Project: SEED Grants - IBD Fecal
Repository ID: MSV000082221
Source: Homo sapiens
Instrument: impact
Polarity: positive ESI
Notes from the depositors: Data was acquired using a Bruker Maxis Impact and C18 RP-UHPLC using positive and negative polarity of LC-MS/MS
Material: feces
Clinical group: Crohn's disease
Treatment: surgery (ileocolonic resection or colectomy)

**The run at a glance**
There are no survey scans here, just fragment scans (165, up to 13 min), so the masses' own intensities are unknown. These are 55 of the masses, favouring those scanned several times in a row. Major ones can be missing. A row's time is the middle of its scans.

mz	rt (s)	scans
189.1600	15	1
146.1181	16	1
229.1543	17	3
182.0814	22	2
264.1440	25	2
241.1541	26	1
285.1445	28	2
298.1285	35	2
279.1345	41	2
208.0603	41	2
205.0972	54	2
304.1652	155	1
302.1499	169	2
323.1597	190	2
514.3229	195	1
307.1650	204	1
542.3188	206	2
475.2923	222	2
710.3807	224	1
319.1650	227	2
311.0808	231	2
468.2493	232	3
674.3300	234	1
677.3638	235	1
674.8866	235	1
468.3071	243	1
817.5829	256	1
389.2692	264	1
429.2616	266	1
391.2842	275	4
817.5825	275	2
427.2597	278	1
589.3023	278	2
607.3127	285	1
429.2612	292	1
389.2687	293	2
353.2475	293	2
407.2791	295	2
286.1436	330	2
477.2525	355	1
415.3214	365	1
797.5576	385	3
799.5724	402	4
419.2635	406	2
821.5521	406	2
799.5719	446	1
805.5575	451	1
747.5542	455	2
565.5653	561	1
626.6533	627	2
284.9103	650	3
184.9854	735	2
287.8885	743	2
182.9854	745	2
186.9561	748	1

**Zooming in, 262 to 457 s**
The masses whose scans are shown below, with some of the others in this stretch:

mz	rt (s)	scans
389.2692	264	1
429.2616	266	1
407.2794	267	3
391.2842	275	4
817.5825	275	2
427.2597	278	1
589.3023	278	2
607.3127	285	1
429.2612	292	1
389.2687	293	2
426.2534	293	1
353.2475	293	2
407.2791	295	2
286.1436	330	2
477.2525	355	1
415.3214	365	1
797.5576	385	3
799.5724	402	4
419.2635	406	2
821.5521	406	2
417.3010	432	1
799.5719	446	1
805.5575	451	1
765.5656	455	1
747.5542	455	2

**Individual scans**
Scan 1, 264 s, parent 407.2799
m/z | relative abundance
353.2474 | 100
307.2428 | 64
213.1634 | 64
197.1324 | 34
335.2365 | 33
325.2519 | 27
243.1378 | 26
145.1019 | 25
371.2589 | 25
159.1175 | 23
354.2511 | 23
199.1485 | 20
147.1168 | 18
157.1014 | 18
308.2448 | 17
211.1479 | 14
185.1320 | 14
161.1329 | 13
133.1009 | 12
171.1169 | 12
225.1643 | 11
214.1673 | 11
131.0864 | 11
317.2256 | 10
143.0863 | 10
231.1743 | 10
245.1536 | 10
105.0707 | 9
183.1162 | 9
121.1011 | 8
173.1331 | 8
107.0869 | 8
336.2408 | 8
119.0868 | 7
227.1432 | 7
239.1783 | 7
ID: C24H38O5, seen as [M+H]+. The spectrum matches 3-alpha-7-beta-12-keto, CC(CCC(=O)O)C1CCC2C3C(O)CC4CC(O)CCC4(C)C3CC(=O)C12C (MSI level 2).
Assigned peaks: 105.0707: C8H9+; 121.1011: C9H13+; 131.0864: C10H11+; 133.1009: C10H13+; 143.0863: C11H11+; 145.1019: C11H13+; 147.1168: C11H15+; 157.1014: C12H13+; 159.1175: C12H15+; 161.1329: C12H17+; 171.1169: C13H15+; 173.1331: C13H17+; 183.1162: C14H15+; 185.1320: C14H17+; 197.1324: C15H17+; 199.1485: C15H19+; 211.1479: C16H19+; 213.1634: C16H21+ loss of C8H18O5; 231.1743: C16H23O+ loss of C8H16O4; 245.1536: C16H21O2+ loss of C8H18O3; 307.2428: C23H31+; 317.2256: C24H29+; 325.2519: C23H33O+; 335.2365: C24H31O+; 353.2474: C24H33O2+ loss of 3 H2O; 371.2589: C24H35O3+ loss of 2 H2O

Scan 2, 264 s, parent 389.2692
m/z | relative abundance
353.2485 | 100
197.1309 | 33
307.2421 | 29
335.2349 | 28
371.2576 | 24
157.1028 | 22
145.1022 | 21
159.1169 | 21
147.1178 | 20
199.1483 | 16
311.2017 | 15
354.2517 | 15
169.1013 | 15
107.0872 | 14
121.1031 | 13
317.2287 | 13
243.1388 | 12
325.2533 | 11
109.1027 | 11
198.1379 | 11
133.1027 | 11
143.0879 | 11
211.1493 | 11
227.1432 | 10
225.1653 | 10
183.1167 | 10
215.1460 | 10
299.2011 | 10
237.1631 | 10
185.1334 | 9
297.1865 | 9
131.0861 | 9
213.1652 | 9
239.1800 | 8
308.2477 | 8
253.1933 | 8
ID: Appears at about the same time as scan 1, and the two masses fit one molecule, C24H38O5, as [M+H]+ there and [M+H-H2O]+ here. Tentatively 3-alpha-7-beta-12-keto, CC(CCC(=O)O)C1CCC2C3C(O)CC4CC(O)CCC4(C)C3CC(=O)C12C (C24H38O5, [M+H-H2O]+). (p = 0.67).
Chance of each structure: 3-alpha-7-beta-12-keto, CC(CCC(=O)O)C1CCC2C3C(O)CC4CC(O)CCC4(C)C3CC(=O)C12C as [M+H-H2O]+ 67%; 3alpha-Hydroxy-12-oxo-5beta-chol-8(14)-en-24-oic Acid, CC(CCC(=O)O)C1CCC2=C3CCC4CC(O)CCC4(C)C3CC(=O)C21C as [M+H]+ 9%; other 24%
Assigned peaks: 131.0861: C10H11+; 145.1022: C11H13+; 147.1178: C11H15+; 159.1169: C12H15+; 169.1013: C13H13+; 183.1167: C14H15+; 185.1334: C14H17+; 199.1483: C15H19+ loss of C9H18O4; 211.1493: C16H19+ loss of C8H18O4; 227.1432: C16H19O+ loss of C8H18O3; 239.1800: C18H23+ loss of C6H14O4; 243.1388: C16H19O2+ loss of C8H18O2; 299.2011: C20H27O2+ loss of C4H10O2; 307.2421: C23H31+; 311.2017: C21H27O2+; 325.2533: C23H33O+ loss of CH2O2 + H2O; 353.2485: C24H33O2+ loss of 2 H2O; 371.2576: C24H35O3+ loss of H2O

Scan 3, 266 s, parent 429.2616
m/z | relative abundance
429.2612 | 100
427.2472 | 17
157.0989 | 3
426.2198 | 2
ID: Elutes with scan 1, and the two masses fit one molecule, C24H38O5, as [M+H]+ there and [M+Na]+ here. The ion is then C24H38NaO5+.

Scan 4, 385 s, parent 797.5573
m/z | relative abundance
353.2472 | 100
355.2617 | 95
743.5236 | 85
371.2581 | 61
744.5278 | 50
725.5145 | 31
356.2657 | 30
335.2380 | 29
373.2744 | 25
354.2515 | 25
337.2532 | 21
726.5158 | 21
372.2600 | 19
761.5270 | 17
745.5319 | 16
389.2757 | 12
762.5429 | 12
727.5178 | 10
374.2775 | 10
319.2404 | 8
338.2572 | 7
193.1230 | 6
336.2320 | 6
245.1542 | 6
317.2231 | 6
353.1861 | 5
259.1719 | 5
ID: Best ion formula, uncertain: C48H77O9+. (p = 0.55).
Chance of each structure for C48H76O9 [M+H]+: CC(CCC(=O)OC1CCC2(C)C(C1)CC(O)C1C2CC(O)C2(C)C(C(C)CCC(=O)O)CCC12)C1CCC2C3C(=O)CC4CC(O)CCC4(C)C3CC(O)C12C (in silico) 19%; other 81%
Assigned peaks: 193.1230: C12H17O2+; 245.1542: C16H21O2+; 335.2380: C24H31O+; 337.2532: C24H33O+; 353.2472: C24H33O2+; 371.2581: C24H35O3+; 373.2744: C24H37O3+; 725.5145: C48H69O5+; 743.5236: C48H71O6+ loss of 3 H2O; 762.5429: C48H74O7+•

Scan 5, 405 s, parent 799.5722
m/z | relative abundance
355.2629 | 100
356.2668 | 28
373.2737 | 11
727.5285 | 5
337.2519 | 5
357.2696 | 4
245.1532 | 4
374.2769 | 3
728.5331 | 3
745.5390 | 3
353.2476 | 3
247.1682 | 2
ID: [M+H]+ of C48H78O9; a weak lead is CC(CCC(=O)OC1CCC2(C)C(C1)CC(O)C1C2CC(O)C2(C)C(C(C)CCC(=O)O)CCC12)C1CCC2C3C(O)CC4CC(O)CCC4(C)C3CC(O)C12C or something close to it. (p = 0.51).
Chance of each structure for C48H78O9 [M+H]+: CC(CCC(=O)OC1CCC2(C)C(C1)CC(O)C1C2CC(O)C2(C)C(C(C)CCC(=O)O)CCC12)C1CCC2C3C(O)CC4CC(O)CCC4(C)C3CC(O)C12C 30%; CC(CCC(=O)OC(=O)CCC(C)C1CCC2C3C(O)CC4CC(O)CCC4(C)C3CC(O)C12C)C1CCC2C3C(O)CC4CC(O)CCC4(C)C3CC(O)C12C 30%; other 40%
Assigned peaks: 337.2519: C24H33O+; 355.2629: C24H35O2+; 373.2737: C24H37O3+; 727.5285: C48H71O5+

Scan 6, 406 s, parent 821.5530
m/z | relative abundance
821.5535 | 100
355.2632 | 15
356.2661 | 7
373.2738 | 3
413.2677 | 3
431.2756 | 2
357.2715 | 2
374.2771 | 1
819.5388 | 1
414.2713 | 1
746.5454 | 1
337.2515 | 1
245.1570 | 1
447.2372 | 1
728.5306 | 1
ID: Elutes with scan 5, and the two masses fit one molecule, C48H78O9, as [M+H]+ there and [M+Na]+ here. [M+Na]+ of C48H78O9; a weak lead is CC(CCC(=O)OC1CCC2(C)C(C1)CC(O)C1C2CC(O)C2(C)C(C(C)CCC(=O)O)CCC12)C1CCC2C3C(O)CC4CC(O)CCC4(C)C3CC(O)C12C or something close to it. This ion alone may not settle the call. (p = 0.50).
Assigned peaks: 355.2632: C24H35O2+; 373.2738: C24H37O3+; 821.5535: C48H78NaO9+ (precursor)

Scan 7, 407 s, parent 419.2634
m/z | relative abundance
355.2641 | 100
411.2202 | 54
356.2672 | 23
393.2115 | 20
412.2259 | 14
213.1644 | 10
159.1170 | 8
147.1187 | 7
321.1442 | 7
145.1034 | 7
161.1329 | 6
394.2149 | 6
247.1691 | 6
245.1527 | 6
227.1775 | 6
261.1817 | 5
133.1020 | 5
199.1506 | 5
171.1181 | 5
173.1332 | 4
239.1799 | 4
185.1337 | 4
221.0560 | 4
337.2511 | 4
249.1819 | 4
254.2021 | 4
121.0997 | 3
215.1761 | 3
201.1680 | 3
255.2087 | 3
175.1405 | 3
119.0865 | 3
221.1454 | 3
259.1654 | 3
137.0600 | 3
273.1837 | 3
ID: By mass alone: 161.1329 C12H17+, 159.1170 C12H15+. No formula scored well. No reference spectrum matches.

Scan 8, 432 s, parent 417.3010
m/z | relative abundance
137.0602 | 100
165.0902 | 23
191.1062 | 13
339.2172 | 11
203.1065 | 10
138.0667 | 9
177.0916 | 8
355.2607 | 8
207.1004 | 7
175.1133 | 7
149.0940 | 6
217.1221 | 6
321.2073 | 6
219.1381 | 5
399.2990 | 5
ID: By mass alone: 138.0667 C6H8N3O+, 137.0602 C8H9O2+. No formula scored well. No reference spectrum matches.

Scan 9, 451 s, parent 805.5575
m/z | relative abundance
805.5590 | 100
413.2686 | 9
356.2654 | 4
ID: Likely formula C48H78O8 ([M+Na]+, ion C48H78NaO8+). This ion alone may not settle the call. (p = 0.74).
Assigned peaks: 413.2686: C26H37O4+; 805.5590: C48H78NaO8+ (precursor)

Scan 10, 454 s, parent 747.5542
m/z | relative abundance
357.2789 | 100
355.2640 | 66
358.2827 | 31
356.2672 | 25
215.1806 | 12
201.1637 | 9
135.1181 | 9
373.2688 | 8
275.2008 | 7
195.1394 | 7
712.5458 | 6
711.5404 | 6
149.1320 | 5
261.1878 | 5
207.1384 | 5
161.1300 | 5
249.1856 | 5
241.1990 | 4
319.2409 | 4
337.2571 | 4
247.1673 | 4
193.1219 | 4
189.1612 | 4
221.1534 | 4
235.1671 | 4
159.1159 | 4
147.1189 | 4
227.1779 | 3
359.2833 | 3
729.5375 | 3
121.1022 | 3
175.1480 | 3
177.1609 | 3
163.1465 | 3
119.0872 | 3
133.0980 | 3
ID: [M+H-2H2O]+ of C48H78O8; a weak lead is CC(CCC(=O)O)C1CCC2C3C(O)CC4CC(OC(=O)CCC(C)C5CCC6C7C(O)CC8CC(O)CCC8(C)C7CC(O)C56C)CCC4(C)C3CCC12C or something close to it. (p = 0.51).
Assigned peaks: 149.1320: C11H17+; 201.1637: C15H21+; 207.1384: C13H19O2+; 215.1806: C16H23+; 249.1856: C16H25O2+; 275.2008: C18H27O2+; 355.2640: C24H35O2+; 357.2789: C24H37O2+

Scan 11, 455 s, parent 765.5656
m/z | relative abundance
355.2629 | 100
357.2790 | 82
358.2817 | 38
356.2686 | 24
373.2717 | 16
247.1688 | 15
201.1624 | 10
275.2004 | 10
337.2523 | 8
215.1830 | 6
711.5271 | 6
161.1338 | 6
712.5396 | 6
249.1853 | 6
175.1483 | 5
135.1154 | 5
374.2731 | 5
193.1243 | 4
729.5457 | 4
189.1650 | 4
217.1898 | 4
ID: Appears at about the same time as scan 10, and the two masses fit one molecule, C48H78O8, as [M+H-2H2O]+ there and [M+H-H2O]+ here. That would make the ion C48H77O7+.
Assigned peaks: 175.1483: C13H19+; 247.1688: C16H23O2+; 249.1853: C16H25O2+; 275.2004: C18H27O2+; 337.2523: C24H33O+; 355.2629: C24H35O2+; 357.2790: C24H37O2+; 729.5457: C48H73O5+ loss of 2 H2O

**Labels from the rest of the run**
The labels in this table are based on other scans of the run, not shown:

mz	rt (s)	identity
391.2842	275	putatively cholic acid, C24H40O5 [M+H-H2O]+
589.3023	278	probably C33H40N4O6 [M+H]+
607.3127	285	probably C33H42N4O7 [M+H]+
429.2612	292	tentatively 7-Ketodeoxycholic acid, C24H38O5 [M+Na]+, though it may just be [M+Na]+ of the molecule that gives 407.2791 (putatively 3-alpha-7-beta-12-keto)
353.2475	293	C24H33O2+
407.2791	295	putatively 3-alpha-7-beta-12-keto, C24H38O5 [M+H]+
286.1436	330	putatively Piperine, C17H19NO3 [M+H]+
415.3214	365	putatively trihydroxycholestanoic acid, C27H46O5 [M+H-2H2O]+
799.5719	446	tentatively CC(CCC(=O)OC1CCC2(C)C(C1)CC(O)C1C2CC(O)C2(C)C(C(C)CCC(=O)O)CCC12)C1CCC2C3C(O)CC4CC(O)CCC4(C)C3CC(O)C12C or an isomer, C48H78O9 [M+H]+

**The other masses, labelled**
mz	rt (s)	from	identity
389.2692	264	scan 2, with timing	probably [M+H-H2O]+ of the molecule that gives 407.2794 (putatively 3-alpha-7-beta-12-keto)
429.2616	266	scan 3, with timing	probably [M+Na]+ of the molecule that gives 407.2794 (putatively 3-alpha-7-beta-12-keto)
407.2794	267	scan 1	putatively 3-alpha-7-beta-12-keto, C24H38O5 [M+H]+
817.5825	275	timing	probably [2M+H]+ of the molecule that gives 391.2842 (putatively cholic acid)
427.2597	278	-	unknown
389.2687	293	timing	probably [M+H-H2O]+ of the molecule that gives 407.2791 (putatively 3-alpha-7-beta-12-keto)
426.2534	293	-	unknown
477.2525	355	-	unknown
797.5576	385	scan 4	tentatively C48H77O9+
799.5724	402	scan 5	tentatively CC(CCC(=O)OC1CCC2(C)C(C1)CC(O)C1C2CC(O)C2(C)C(C(C)CCC(=O)O)CCC12)C1CCC2C3C(O)CC4CC(O)CCC4(C)C3CC(O)C12C or an isomer, C48H78O9 [M+H]+
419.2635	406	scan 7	unknown
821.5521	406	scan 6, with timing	probably [M+Na]+ of the molecule that gives 799.5724 (C48H78O9)
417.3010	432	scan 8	unknown
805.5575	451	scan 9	probably C48H78O8 [M+Na]+
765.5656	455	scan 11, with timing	probably [M+H-H2O]+ of the molecule that gives 747.5542 (C48H78O8)
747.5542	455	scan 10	tentatively CC(CCC(=O)O)C1CCC2C3C(O)CC4CC(OC(=O)CCC(C)C5CCC6C7C(O)CC8CC(O)CCC8(C)C7CC(O)C56C)CCC4(C)C3CCC12C or an isomer, C48H78O8 [M+H-2H2O]+

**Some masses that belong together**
- At 267 s, 3 masses probably come from one molecule, putatively 3-alpha-7-beta-12-keto (C24H38O5): 407.2794 [M+H]+, 429.2616 [M+Na]+ and 389.2692 [M+H-H2O]+.
- At 275 s, 2 masses probably come from one molecule, putatively cholic acid (C24H40O5): 391.2842 [M+H-H2O]+ and 817.5825 [2M+H]+.
- At 295 s, 2 masses probably come from one molecule, putatively 3-alpha-7-beta-12-keto (C24H38O5): 407.2791 [M+H]+ and 389.2687 [M+H-H2O]+.
- At 402 s, 2 masses probably come from one molecule, tentatively CC(CCC(=O)OC1CCC2(C)C(C1)CC(O)C1C2CC(O)C2(C)C(C(C)CCC(=O)O)CCC12)C1CCC2C3C(O)CC4CC(O)CCC4(C)C3CC(O)C12C or an isomer (C48H78O9): 799.5724 [M+H]+ and 821.5521 [M+Na]+.
- At 455 s, 2 masses probably come from one molecule, tentatively CC(CCC(=O)O)C1CCC2C3C(O)CC4CC(OC(=O)CCC(C)C5CCC6C7C(O)CC8CC(O)CCC8(C)C7CC(O)C56C)CCC4(C)C3CCC12C or an isomer (C48H78O8): 747.5542 [M+H-2H2O]+ and 765.5656 [M+H-H2O]+.